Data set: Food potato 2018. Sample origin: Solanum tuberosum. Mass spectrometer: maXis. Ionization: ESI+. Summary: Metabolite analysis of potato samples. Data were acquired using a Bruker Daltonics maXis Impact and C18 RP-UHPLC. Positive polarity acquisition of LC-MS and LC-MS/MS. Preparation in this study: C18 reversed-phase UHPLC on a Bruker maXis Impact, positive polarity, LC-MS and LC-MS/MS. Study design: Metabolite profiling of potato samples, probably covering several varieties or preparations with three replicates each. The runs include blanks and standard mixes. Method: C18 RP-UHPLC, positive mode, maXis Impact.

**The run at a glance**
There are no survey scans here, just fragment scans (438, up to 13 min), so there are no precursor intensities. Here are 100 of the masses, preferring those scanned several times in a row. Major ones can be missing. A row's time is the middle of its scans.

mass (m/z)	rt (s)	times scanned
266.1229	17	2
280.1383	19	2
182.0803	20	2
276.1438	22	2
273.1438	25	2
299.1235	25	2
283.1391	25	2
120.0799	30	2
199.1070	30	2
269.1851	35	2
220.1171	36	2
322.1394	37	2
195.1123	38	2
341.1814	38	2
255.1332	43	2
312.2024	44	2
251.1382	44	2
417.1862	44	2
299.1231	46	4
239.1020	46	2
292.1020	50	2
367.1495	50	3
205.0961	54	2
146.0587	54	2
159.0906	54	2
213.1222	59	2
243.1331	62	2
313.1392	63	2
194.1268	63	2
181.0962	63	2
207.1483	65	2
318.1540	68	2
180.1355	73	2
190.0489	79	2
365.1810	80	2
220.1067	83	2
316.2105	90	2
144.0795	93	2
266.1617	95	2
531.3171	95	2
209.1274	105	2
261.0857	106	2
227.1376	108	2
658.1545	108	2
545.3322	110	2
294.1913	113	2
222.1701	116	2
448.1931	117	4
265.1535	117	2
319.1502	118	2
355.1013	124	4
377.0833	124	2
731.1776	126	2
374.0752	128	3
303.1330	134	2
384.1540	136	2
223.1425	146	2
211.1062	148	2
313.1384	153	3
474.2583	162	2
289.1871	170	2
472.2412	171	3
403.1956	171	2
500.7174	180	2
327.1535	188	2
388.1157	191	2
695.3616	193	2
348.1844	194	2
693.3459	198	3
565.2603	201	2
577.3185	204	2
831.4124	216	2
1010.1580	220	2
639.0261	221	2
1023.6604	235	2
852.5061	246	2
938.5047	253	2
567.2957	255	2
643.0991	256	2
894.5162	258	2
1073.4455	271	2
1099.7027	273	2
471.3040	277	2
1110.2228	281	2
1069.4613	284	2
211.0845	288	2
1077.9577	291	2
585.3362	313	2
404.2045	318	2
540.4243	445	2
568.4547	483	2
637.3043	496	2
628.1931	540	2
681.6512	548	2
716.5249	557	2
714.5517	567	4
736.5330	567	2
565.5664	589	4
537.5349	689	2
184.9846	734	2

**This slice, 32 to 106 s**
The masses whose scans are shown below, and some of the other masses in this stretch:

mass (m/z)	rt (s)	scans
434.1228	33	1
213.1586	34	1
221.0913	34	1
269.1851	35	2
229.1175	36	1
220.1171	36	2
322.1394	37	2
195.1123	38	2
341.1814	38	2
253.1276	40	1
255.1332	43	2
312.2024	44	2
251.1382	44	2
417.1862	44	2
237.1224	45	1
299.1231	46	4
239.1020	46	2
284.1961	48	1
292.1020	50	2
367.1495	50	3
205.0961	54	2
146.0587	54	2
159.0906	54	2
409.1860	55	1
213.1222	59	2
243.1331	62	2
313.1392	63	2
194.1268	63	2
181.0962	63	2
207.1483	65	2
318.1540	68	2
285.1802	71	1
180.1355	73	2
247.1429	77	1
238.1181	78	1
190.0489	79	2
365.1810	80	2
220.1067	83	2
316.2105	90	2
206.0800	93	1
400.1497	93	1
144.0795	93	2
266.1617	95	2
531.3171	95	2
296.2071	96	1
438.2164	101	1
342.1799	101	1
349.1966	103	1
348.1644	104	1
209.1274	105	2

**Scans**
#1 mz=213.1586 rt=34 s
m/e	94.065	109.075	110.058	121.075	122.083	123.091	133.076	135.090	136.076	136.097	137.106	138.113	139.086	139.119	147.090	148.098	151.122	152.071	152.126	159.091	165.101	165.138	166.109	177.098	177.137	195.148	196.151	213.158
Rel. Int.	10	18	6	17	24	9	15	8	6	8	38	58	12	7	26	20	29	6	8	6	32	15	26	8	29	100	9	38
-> Ion formula C11H21N2O2+; adduct and structure open. Confidence 0.99.
Peak formulas, by exact mass:
- 94.065 C6H8N+
- 109.075 C6H9N2+
- 110.058 C6H8NO+
- 123.091 C7H11N2+
- 133.076 C8H9N2+
- 135.090 C8H11N2+
- 137.106 C8H13N2+
- 139.086 C7H11N2O+
- 147.090 C9H11N2+
- 151.122 C9H15N2+
- 165.101 C9H13N2O+
- 165.138 C10H17N2+
- 177.137 C11H17N2+
- 195.148 C11H19N2O+
- 213.158 precursor

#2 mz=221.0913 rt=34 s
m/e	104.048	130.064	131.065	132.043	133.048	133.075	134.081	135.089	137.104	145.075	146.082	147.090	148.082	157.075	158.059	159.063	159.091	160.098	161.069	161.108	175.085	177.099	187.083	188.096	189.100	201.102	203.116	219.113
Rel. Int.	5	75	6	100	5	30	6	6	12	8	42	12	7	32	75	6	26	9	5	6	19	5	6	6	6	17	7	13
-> Likely formula C11H12N2O3 ([M+H]+, ion C11H13N2O3+). Confidence 0.98.
Ranked candidates for C11H12N2O3 [M+H]+:
- Oxindolylalanine, NC(CC1C(=O)Nc2ccccc21)C(=O)O 45%
- 2-amino-3-(3-hydroxyindol-3-yl)propanoic acid, NC(CC1(O)C=Nc2ccccc21)C(=O)O 5%
- O=C(O)C1CC2c3ccccc3NOC2N1 4%
- other 46%
Peak formulas, by exact mass:
- 104.048 C7H6N+
- 130.064 C9H8N+
- 132.043 C8H6NO+
- 133.075 C8H9N2+
- 135.089 C8H11N2+
- 145.075 C9H9N2+
- 147.090 C9H11N2+
- 157.075 C10H9N2+
- 158.059 C10H8NO+
- 159.091 C10H11N2+
- 161.069 C9H9N2O+
- 175.085 C10H11N2O+
- 177.099 C10H13N2O+

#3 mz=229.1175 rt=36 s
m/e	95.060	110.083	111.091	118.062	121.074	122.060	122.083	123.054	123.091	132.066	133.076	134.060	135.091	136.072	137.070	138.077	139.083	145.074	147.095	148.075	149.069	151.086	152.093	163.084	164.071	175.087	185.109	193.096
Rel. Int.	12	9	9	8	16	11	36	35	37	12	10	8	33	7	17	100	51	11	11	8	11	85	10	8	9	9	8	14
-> Likely formula C10H16N2O4 ([M+H]+, ion C10H17N2O4+). Confidence 0.97.
Ranked candidates for C10H16N2O4 [M+H]+:
- 1-(5-ethylpyrazin-2-yl)butane-1,2,3,4-tetrol, CCc1cnc(C(O)C(O)C(O)CO)cn1 18%
- 1-(6-ethylpyrazin-2-yl)butane-1,2,3,4-tetrol, CCc1cncc(C(O)C(O)C(O)CO)n1 14%
- 1-(5,6-dimethylpyrazin-2-yl)butane-1,2,3,4-tetrol, Cc1ncc(C(O)C(O)C(O)CO)nc1C 4%
- other 64%
Peak formulas, by exact mass:
- 95.060 C5H7N2+
- 111.091 C6H11N2+
- 121.074 C7H9N2+
- 122.060 C7H8NO+
- 123.054 C6H7N2O+
- 123.091 C7H11N2+
- 133.076 C8H9N2+
- 134.060 C8H8NO+
- 135.091 C8H11N2+
- 137.070 C7H9N2O+
- 145.074 C9H9N2+
- 148.075 C9H10NO+
- 149.069 C8H9N2O+
- 151.086 C8H11N2O+
- 163.084 C9H11N2O+
- 193.096 C10H13N2O2+

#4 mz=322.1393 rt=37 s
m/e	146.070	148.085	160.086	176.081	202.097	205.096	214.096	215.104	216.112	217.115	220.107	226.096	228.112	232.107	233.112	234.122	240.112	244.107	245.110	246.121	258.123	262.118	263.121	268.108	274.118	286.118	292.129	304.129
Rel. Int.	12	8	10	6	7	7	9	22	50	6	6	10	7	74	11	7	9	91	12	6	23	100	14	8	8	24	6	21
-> Likely formula C15H19N3O5 ([M+H]+, ion C15H20N3O5+). Confidence 0.98.
Peak formulas, by exact mass:
- 146.070 C8H8N3+
- 148.085 C8H10N3+
- 160.086 C9H10N3+
- 176.081 C9H10N3O+
- 205.096 C11H13N2O2+
- 214.096 C12H12N3O+
- 215.104 C14H15O2+
- 216.112 C12H14N3O+
- 226.096 C13H12N3O+
- 228.112 C13H14N3O+
- 232.107 C12H14N3O2+
- 234.122 C12H16N3O2+
- 240.112 C14H14N3O+
- 244.107 C13H14N3O2+
- 246.121 C13H16N3O2+
- 258.123 C14H16N3O2+
- 268.108 C15H14N3O2+
- 274.118 C14H16N3O3+
- 286.118 C15H16N3O3+
- 304.129 C15H18N3O4+

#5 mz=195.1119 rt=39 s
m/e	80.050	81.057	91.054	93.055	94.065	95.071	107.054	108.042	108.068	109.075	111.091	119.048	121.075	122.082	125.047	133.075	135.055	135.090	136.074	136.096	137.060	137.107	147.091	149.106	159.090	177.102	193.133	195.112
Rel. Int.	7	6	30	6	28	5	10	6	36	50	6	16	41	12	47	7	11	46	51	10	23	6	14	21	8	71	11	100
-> Likely formula C10H14N2O2 ([M+H]+, ion C10H15N2O2+). Confidence 0.94.
Peak formulas, by exact mass:
- 80.050 C5H6N+
- 91.054 C7H7+
- 94.065 C6H8N+
- 108.042 C6H6NO+
- 109.075 C6H9N2+
- 111.091 C6H11N2+
- 119.048 C8H7O+
- 121.075 C7H9N2+
- 133.075 C8H9N2+
- 135.055 C7H7N2O+
- 135.090 C8H11N2+
- 136.074 C8H10NO+
- 137.060 C8H9O2+
- 137.107 C8H13N2+
- 147.091 C9H11N2+
- 149.106 C9H13N2+
- 159.090 C10H11N2+
- 177.102 C10H13N2O+
- 195.112 precursor

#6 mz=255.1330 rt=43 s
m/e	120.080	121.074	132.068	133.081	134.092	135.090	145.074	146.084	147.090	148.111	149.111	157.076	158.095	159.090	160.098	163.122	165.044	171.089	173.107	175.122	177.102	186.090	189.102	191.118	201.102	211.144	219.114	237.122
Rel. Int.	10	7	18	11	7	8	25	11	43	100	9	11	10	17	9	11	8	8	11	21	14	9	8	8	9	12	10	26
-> Best ion formula, uncertain: C12H19N2O4+. Confidence 0.76.
Peak formulas, by exact mass:
- 120.080 C8H10N+
- 121.074 C7H9N2+
- 135.090 C8H11N2+
- 145.074 C9H9N2+
- 147.090 C9H11N2+
- 148.111 C10H14N+
- 157.076 C10H9N2+
- 158.095 C11H12N+
- 159.090 C10H11N2+
- 163.122 C10H15N2+
- 171.089 C11H11N2+
- 173.107 C11H13N2+
- 175.122 C11H15N2+
- 189.102 C11H13N2O+
- 201.102 C12H13N2O+
- 211.144 C11H19N2O2+
- 237.122 C12H17N2O3+

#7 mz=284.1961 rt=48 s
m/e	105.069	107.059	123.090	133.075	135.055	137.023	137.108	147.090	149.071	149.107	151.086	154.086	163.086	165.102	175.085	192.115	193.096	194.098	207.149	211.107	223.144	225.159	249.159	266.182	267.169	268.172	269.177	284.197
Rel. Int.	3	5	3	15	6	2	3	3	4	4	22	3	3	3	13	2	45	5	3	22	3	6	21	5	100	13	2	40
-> Ion formula C14H26N3O3+; adduct and structure open. Confidence 0.93.
Peak formulas, by exact mass:
- 107.059 C6H7N2+
- 133.075 C8H9N2+
- 135.055 C7H7N2O+
- 151.086 C8H11N2O+
- 211.107 C10H15N2O3+
- 225.159 C12H21N2O2+
- 249.159 C14H21N2O2+
- 266.182 C14H24N3O2+
- 267.169 C14H23N2O3+
- 284.197 precursor

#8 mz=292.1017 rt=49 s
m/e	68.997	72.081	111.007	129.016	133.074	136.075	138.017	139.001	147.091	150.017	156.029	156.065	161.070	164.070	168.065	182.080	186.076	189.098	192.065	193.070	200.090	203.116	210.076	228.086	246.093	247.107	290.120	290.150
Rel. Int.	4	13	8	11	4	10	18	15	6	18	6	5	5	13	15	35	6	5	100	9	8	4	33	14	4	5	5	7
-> Ion formula C11H18NO8+; adduct and structure open. Confidence 1.00. Likely class: Carboxylic acids and derivatives.
Peak formulas, by exact mass:
- 68.997 C3HO2+
- 72.081 C4H10N+
- 111.007 C5H3O3+
- 129.016 C5H5O4+
- 136.075 C8H10NO+
- 138.017 C6H4NO3+
- 150.017 C7H4NO3+
- 156.029 C6H6NO4+
- 156.065 C7H10NO3+
- 164.070 C9H10NO2+
- 168.065 C8H10NO3+
- 182.080 C9H12NO3+
- 192.065 C10H10NO3+
- 200.090 C9H14NO4+
- 210.076 C10H12NO4+
- 228.086 C10H14NO5+
- 246.093 C10H16NO6+

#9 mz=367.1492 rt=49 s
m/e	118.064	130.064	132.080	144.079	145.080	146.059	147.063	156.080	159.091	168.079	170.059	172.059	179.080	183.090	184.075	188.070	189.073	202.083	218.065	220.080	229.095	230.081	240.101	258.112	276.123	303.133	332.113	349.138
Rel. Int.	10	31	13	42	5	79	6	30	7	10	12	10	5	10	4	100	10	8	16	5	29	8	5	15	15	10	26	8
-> Putatively 1-beta-D-Glucopyranosyl-L-tryptophan (C17H22N2O7, [M+H]+): NC(Cc1cn(C2OC(CO)C(O)C(O)C2O)c2ccccc12)C(=O)O.
Peak formulas, by exact mass:
- 118.064 C8H8N+
- 130.064 C9H8N+ indolylmethyl (quinolinium)
- 132.080 C9H10N+
- 144.079 C10H10N+
- 146.059 C9H8NO+
- 156.080 C11H10N+
- 159.091 C10H11N2+ tryptophan immonium
- 168.079 C12H10N+
- 170.059 C11H8NO+
- 172.059 C7H10NO4+
- 183.090 C12H11N2+
- 184.075 C12H10NO+
- 188.070 C11H10NO2+
- 202.083 C12H12NO2+
- 218.065 C8H12NO6+
- 220.080 C8H14NO6+
- 229.095 C13H13N2O2+
- 240.101 C15H14NO2+
- 258.112 C15H16NO3+
- 303.133 C16H19N2O4+
- 332.113 C17H18NO6+

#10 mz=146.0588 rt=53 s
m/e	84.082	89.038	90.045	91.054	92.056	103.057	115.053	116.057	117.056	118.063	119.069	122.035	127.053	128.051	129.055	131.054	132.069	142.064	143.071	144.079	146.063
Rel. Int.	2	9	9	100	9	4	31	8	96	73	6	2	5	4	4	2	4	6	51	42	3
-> Ion formula C9H8NO+; adduct and structure open. May be an in-source fragment. Confidence 1.00.
Peak formulas, by exact mass:
- 89.038 C7H5+
- 91.054 C7H7+
- 118.063 C8H8N+

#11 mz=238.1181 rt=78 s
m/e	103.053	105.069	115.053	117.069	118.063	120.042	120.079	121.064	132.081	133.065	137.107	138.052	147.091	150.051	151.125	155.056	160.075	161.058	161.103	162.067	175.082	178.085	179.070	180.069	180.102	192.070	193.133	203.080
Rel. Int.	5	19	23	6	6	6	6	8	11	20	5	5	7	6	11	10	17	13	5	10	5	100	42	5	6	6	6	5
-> Low-mass fragments fit 137.107 C8H13N2+, 117.069 C9H9+, 105.069 C8H9+. Candidate ion formulas, none certain: C11H16N3O3+ 0.47.

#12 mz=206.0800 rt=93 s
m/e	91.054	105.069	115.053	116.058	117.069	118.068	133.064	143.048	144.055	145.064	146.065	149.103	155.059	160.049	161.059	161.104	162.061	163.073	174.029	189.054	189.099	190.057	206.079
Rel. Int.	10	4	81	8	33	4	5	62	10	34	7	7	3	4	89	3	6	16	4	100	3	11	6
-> Ion formula C11H12NO3+; adduct and structure open. Confidence 1.00.
Peak formulas, by exact mass:
- 91.054 C7H7+
- 105.069 C8H9+
- 115.053 C9H7+
- 117.069 C9H9+
- 133.064 C9H9O+
- 143.048 C10H7O+
- 145.064 C10H9O+
- 161.059 C10H9O2+
- 163.073 C10H11O2+
- 189.054 C11H9O3+
- 206.079 precursor

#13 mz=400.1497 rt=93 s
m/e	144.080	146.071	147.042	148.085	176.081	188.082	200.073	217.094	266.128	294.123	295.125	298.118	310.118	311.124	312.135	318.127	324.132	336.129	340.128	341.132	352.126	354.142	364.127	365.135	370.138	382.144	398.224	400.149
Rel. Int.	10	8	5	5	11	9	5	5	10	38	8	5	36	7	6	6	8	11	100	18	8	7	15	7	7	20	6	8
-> Likely formula C20H21N3O6 ([M+H]+, ion C20H22N3O6+). Confidence 0.87.
Peak formulas, by exact mass:
- 144.080 C10H10N+
- 146.071 C8H8N3+
- 147.042 C9H7O2+
- 148.085 C8H10N3+
- 176.081 C9H10N3O+
- 217.094 C12H13N2O2+
- 310.118 C17H16N3O3+
- 311.124 C19H19O4+
- 324.132 C18H18N3O3+
- 336.129 C19H18N3O3+
- 340.128 C18H18N3O4+
- 352.126 C19H18N3O4+
- 354.142 C19H20N3O4+
- 364.127 C20H18N3O4+
- 370.138 C19H20N3O5+
- 400.149 precursor

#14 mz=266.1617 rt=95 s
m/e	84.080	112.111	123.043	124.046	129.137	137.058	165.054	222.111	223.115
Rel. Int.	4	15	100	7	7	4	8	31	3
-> Low-mass fragments fit 129.137 C7H17N2+, 112.111 C7H14N+.

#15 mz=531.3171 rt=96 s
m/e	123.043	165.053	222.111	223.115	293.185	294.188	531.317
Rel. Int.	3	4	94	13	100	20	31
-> [M+H]+ of C28H42N4O6, probably Kukoamine A, O=C(CCc1ccc(O)c(O)c1)NCCCNCCCCNCCCNC(=O)CCc1ccc(O)c(O)c1. Confidence 0.80.
Ranked candidates for C28H42N4O6 [M+H]+:
- Kukoamine A, O=C(CCc1ccc(O)c(O)c1)NCCCNCCCCNCCCNC(=O)CCc1ccc(O)c(O)c1 80%
- Kukoamine B, NCCCN(CCCCNCCCNC(=O)CCc1ccc(O)c(O)c1)C(=O)CCc1ccc(O)c(O)c1 14%
- other 6%
Peak formulas, by exact mass:
- 222.111 C12H16NO3+ (piece *CCCNC(=O)CCc1ccc(O)c(O)c1)
- 531.317 precursor

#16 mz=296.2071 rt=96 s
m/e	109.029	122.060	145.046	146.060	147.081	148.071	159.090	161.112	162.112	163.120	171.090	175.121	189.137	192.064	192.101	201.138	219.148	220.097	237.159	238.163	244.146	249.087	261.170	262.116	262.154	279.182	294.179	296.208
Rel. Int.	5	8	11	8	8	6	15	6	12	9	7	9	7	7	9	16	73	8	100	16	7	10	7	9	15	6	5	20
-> Best ion formula, uncertain: C14H26N5O2+. Confidence 0.51.
Peak formulas, by exact mass:
- 109.029 C6H5O2+
- 122.060 C7H8NO+
- 146.060 C9H8NO+
- 159.090 C10H11N2+
- 171.090 C11H11N2+
- 175.121 C11H15N2+
- 189.137 C12H17N2+
- 192.101 C11H14NO2+
- 201.138 C13H17N2+
- 219.148 C13H19N2O+
- 237.159 C13H21N2O2+
- 261.170 C14H21N4O+
- 296.208 precursor

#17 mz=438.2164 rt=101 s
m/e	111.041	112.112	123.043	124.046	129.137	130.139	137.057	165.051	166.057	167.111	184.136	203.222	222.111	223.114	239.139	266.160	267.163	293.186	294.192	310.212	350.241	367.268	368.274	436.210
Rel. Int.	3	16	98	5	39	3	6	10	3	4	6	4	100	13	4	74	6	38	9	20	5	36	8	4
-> Low-mass fragments fit 129.137 C7H17N2+, 112.112 C7H14N+.

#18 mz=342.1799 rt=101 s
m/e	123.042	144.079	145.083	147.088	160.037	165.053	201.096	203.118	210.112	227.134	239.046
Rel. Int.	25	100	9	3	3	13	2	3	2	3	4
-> Likely formula C19H20N2O3 ([M+NH4]+, ion C19H24N3O3+). Confidence 0.85.
Ranked candidates for C19H20N2O3 [M+NH4]+:
- O=C(CCc1ccc(O)c(O)c1)NCCc1c[nH]c2ccccc12 (in silico) 22%
- other 78%
Peak formulas, by exact mass:
- 123.042 C7H7O2+
- 144.079 C10H10N+
- 165.053 C9H9O3+

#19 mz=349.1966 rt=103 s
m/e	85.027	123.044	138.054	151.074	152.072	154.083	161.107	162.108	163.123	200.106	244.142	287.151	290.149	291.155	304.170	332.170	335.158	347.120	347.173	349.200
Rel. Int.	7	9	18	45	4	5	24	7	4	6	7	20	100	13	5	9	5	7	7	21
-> Unknown.

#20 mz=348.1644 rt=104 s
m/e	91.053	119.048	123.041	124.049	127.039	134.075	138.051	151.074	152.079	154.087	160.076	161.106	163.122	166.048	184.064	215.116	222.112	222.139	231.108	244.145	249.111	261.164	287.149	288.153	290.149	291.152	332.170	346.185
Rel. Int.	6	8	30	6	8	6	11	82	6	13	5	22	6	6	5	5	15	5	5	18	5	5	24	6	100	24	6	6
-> Ion formula C15H26NO8+; adduct and structure open. This scan alone may not settle the call. Some main peaks are unassigned, so the spectrum may be mixed.

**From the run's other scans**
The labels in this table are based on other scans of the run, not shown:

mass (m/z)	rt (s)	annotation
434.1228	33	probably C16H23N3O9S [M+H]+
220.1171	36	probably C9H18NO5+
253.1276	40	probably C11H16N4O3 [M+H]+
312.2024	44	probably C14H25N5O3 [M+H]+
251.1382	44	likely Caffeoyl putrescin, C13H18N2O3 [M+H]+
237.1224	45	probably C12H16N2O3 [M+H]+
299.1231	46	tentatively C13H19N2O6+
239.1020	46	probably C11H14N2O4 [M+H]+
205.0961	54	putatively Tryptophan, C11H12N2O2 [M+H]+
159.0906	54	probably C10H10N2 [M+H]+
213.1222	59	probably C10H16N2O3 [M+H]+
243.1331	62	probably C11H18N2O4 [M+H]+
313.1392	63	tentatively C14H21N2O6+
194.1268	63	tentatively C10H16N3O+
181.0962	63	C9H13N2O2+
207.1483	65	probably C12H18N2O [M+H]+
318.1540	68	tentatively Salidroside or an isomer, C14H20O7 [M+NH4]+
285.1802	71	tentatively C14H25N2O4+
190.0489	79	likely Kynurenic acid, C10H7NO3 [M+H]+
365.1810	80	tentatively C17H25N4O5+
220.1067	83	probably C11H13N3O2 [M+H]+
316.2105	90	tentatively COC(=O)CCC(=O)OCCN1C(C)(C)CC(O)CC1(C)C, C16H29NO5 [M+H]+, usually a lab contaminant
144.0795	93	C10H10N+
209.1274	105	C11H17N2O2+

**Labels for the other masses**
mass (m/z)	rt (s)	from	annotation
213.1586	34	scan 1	C11H21N2O2+
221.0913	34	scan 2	probably C11H12N2O3 [M+H]+
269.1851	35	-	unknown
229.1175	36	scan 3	probably C10H16N2O4 [M+H]+
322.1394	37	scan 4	probably C15H19N3O5 [M+H]+
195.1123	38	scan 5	probably C10H14N2O2 [M+H]+
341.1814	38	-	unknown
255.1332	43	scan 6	tentatively C12H19N2O4+
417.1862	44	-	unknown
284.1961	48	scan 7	C14H26N3O3+
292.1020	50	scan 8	C11H18NO8+
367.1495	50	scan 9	putatively 1-beta-D-Glucopyranosyl-L-tryptophan, C17H22N2O7 [M+H]+
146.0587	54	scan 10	C9H8NO+
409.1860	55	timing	probably [2M+H]+ of the molecule that gives 205.0961 (putatively Tryptophan)
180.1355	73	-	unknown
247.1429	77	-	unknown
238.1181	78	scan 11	unknown
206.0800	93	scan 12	C11H12NO3+
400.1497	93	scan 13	probably C20H21N3O6 [M+H]+
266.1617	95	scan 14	unknown
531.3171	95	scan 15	likely Kukoamine A, C28H42N4O6 [M+H]+
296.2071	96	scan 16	tentatively C14H26N5O2+
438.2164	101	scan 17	unknown
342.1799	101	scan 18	probably C19H20N2O3 [M+NH4]+
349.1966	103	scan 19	unknown
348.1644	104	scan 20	probably C15H26NO8+ (the spectrum may be mixed)

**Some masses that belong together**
- At 54 s, 2 masses probably come from one molecule, putatively Tryptophan (C11H12N2O2): 205.0961 [M+H]+ and 409.1860 [2M+H]+.